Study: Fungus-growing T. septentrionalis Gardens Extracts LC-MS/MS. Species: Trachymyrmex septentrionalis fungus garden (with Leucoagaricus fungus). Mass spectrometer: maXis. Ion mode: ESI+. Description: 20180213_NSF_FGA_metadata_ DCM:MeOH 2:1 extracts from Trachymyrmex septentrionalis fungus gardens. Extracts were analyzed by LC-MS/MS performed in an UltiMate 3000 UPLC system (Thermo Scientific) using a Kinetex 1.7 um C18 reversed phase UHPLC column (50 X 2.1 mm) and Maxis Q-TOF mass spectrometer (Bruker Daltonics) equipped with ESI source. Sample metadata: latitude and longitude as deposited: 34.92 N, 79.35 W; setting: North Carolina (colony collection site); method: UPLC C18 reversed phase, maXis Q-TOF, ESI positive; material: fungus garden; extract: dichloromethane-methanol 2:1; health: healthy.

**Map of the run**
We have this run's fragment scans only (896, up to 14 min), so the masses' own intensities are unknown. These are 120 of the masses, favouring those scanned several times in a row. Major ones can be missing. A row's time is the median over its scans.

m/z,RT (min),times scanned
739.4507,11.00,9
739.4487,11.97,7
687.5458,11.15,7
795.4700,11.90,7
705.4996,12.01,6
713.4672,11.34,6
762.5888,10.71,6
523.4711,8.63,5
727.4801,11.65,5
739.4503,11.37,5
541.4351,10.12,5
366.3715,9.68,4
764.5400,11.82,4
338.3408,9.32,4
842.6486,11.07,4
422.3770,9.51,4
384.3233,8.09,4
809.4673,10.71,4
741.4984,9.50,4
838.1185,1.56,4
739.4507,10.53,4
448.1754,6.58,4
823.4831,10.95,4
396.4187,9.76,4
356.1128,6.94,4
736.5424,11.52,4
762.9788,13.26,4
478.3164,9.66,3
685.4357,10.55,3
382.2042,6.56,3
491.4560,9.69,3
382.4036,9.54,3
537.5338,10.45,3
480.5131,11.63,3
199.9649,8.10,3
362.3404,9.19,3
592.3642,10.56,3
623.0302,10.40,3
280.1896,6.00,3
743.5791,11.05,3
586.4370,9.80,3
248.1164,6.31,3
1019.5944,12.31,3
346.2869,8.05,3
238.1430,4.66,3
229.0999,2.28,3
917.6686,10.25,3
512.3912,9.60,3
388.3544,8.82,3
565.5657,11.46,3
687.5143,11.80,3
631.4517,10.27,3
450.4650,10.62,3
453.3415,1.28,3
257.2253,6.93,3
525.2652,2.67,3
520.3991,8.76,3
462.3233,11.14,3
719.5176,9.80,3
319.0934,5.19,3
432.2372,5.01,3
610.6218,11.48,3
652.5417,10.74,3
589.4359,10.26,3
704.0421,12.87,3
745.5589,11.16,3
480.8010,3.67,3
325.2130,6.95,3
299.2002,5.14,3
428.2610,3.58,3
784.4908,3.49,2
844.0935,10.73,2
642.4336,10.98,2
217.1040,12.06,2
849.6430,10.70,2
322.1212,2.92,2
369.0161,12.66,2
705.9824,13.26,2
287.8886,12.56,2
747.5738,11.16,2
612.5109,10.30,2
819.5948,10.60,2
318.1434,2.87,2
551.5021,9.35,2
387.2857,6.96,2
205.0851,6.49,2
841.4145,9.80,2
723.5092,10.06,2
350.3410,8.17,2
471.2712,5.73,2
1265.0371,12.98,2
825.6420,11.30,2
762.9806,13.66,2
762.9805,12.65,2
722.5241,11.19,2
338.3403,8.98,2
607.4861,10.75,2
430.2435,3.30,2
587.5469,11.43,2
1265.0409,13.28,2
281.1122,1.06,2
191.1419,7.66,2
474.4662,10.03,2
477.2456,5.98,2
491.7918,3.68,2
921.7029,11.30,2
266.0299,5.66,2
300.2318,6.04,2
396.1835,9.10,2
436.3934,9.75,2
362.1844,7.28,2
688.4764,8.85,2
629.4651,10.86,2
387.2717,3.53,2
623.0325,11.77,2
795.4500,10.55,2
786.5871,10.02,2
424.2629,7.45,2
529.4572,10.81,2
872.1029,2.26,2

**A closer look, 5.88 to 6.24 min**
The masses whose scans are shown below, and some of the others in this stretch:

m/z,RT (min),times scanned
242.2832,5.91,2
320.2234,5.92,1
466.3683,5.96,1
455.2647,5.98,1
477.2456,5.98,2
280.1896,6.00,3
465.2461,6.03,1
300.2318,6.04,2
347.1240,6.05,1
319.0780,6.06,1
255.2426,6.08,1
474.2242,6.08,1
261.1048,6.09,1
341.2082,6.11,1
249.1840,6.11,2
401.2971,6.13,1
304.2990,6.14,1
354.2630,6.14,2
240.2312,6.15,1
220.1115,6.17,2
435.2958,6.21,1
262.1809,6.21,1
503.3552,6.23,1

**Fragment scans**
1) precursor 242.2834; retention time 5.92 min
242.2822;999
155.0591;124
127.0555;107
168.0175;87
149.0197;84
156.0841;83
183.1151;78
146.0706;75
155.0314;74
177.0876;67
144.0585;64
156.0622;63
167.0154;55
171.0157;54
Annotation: Tentative composition C16H36N+.

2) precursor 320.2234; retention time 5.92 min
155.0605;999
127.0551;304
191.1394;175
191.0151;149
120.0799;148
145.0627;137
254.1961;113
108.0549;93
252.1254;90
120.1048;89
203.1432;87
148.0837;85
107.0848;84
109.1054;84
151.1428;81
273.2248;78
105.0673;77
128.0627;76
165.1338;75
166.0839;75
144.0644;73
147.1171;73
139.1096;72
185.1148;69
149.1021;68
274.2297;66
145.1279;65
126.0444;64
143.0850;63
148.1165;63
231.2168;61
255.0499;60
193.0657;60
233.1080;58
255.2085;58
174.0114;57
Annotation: Fragments with one fitting formula: 147.1171 C11H15+.

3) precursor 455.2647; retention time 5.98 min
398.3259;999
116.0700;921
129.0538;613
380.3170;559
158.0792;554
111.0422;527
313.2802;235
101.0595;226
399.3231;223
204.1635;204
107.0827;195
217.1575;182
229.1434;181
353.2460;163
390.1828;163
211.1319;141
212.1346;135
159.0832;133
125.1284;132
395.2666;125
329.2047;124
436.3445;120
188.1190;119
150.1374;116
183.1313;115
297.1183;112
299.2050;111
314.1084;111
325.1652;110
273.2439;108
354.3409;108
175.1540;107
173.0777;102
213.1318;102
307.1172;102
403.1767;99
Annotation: Fragments with one fitting formula: 116.0700 C5H10NO2+.

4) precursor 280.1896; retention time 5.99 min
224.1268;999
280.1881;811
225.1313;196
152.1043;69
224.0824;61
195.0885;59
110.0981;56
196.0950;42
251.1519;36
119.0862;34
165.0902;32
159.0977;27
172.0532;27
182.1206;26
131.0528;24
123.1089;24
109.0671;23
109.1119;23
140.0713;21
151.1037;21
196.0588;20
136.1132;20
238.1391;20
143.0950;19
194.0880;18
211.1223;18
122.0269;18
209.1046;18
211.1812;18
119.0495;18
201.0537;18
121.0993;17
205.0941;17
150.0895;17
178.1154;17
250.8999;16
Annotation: Neutral losses: C4H8 to 224.1268. Tentative formulas, best first: C16H26NO3+ 0.51. If right, neutral C16H25NO3, [M+H]+. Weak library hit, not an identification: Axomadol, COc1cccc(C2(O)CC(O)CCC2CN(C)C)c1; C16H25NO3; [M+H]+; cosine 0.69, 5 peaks.

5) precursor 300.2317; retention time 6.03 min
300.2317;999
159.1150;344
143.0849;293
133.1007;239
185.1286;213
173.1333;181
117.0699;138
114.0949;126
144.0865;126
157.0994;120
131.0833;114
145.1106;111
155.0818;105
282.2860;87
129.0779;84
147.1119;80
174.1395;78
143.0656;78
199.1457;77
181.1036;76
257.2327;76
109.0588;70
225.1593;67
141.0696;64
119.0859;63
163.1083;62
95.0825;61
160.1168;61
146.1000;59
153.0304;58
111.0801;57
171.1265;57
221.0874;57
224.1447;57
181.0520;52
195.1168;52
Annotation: The ion is C20H30NO+.

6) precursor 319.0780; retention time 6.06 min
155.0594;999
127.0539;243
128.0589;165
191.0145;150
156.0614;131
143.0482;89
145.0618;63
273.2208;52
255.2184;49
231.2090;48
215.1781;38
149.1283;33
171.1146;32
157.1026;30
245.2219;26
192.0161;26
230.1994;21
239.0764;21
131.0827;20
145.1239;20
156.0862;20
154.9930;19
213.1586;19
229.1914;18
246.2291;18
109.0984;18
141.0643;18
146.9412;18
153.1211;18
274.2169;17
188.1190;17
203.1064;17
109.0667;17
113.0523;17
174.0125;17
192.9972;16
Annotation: Ion C20H15O2S+, likely [M+H]+ of C20H14O2S; structure open. Some main peaks are unassigned, so the spectrum may be mixed.

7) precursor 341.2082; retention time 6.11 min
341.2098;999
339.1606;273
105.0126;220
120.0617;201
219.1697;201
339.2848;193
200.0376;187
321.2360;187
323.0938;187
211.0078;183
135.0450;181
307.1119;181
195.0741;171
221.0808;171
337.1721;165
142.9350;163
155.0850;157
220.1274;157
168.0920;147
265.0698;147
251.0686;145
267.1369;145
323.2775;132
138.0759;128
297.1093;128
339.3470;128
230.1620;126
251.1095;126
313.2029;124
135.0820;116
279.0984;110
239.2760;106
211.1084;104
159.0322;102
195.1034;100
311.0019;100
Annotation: The ion is C20H30NaO3+. Another ion of the same compound would help confirm this. Some main peaks are unassigned, so the spectrum may be mixed.

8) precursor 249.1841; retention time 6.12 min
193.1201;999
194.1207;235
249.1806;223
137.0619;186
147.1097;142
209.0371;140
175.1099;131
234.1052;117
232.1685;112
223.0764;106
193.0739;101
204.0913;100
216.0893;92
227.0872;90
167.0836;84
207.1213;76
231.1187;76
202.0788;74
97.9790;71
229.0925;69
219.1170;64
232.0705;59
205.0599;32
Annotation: The ion is C16H25O2+. A better scan would help confirm this. Some main peaks are unassigned, so the spectrum may be mixed.

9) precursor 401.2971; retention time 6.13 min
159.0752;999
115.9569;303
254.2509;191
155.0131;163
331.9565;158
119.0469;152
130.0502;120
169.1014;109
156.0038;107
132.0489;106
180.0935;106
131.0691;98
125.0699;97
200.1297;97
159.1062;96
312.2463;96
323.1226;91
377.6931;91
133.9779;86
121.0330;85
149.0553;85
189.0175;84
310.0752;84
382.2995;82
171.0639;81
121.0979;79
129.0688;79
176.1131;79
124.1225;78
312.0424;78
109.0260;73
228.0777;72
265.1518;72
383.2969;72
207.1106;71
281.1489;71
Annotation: Fragments with one fitting formula: 169.1014 C13H13+, 130.0502 C5H8NO3+.

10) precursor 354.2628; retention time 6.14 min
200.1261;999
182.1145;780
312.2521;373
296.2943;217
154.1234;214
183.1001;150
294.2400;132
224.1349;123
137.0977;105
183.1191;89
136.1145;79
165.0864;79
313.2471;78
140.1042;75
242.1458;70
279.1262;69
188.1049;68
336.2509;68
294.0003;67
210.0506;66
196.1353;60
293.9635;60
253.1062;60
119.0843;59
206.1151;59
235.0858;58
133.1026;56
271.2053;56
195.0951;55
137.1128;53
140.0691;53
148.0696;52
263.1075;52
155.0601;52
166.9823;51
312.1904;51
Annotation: The ion is C20H36NO4+. A better scan would help confirm this.

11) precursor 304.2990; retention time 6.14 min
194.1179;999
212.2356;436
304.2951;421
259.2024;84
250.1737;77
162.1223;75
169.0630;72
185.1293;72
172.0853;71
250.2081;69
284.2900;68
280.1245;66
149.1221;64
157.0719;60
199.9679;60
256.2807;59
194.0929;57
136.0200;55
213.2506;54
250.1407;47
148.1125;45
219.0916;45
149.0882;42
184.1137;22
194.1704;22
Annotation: Tentative composition C21H38N+. Some main peaks are unassigned, so the spectrum may be mixed.

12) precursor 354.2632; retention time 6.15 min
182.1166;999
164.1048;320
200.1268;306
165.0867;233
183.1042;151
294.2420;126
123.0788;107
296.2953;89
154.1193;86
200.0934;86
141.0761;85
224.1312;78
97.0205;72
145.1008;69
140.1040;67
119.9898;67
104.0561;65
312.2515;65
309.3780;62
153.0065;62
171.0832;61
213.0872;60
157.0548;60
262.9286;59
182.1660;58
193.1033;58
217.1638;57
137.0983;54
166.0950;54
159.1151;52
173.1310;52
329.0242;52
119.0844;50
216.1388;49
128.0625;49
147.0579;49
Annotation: The ion is C20H36NO4+.
Peaks: 312.2515 = C18H34NO3+ (loss of C2H2O); 294.2420 = C18H32NO2+ (loss of C2H4O2); 200.1268 = C10H18NO3+; 200.0934 = C9H14NO4+; 183.1042 = C13H13N+•; 182.1166 = C10H16NO2+; 145.1008 = C11H13+; 119.0844 = C9H11+

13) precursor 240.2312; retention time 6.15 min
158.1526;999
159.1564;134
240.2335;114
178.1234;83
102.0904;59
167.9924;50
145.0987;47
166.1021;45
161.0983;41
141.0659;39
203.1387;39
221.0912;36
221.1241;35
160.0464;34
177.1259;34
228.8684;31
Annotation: Tentative composition C15H30NO+. A better scan would help confirm this.

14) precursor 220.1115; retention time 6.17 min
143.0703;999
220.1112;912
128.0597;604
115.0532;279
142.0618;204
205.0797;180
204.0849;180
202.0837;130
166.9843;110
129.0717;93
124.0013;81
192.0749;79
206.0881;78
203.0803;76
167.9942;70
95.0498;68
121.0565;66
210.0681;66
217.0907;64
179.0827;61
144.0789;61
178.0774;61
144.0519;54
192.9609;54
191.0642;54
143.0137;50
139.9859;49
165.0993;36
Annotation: The ion is C16H14N+. Some main peaks are unassigned, so the spectrum may be mixed.

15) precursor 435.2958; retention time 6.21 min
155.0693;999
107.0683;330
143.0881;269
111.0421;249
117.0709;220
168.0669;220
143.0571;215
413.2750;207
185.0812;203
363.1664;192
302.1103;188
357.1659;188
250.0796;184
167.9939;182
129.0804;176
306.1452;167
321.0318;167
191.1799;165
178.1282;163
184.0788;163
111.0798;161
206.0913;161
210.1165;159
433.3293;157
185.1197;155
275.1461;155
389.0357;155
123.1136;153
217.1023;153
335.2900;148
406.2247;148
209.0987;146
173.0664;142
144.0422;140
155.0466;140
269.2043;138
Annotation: Fragments with one fitting formula: 117.0709 C9H9+.

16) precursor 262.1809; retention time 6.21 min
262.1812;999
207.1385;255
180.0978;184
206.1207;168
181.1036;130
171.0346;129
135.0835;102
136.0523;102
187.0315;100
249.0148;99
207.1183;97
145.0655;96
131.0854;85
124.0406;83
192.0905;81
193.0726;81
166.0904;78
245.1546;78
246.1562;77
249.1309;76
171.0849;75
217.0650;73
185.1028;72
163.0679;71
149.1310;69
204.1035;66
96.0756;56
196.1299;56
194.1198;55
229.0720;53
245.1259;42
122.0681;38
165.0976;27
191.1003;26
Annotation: Neutral losses: NH3 to 245.1546, C5H8 to 194.1198. Fragments with one fitting formula: 131.0854 C10H11+, 124.0406 C6H6NO2+.

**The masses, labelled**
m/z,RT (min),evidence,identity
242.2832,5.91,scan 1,tentatively C16H36N+
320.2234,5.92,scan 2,not assigned
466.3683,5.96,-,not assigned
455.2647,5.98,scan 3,not assigned
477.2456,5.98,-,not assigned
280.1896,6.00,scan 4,not assigned
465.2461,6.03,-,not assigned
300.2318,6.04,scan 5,probably C20H30NO+
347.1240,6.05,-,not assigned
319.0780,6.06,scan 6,probably C20H14O2S [M+H]+ (the spectrum may be mixed)
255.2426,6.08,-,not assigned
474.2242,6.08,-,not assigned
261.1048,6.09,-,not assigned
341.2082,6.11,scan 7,probably C20H30NaO3+ (the spectrum may be mixed)
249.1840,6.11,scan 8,probably C16H25O2+ (the spectrum may be mixed)
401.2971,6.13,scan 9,not assigned
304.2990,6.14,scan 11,tentatively C21H38N+ (the spectrum may be mixed)
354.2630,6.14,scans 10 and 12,probably C20H36NO4+
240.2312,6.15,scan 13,tentatively C15H30NO+
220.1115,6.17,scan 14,probably C16H14N+ (the spectrum may be mixed)
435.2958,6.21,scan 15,not assigned
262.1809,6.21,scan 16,not assigned
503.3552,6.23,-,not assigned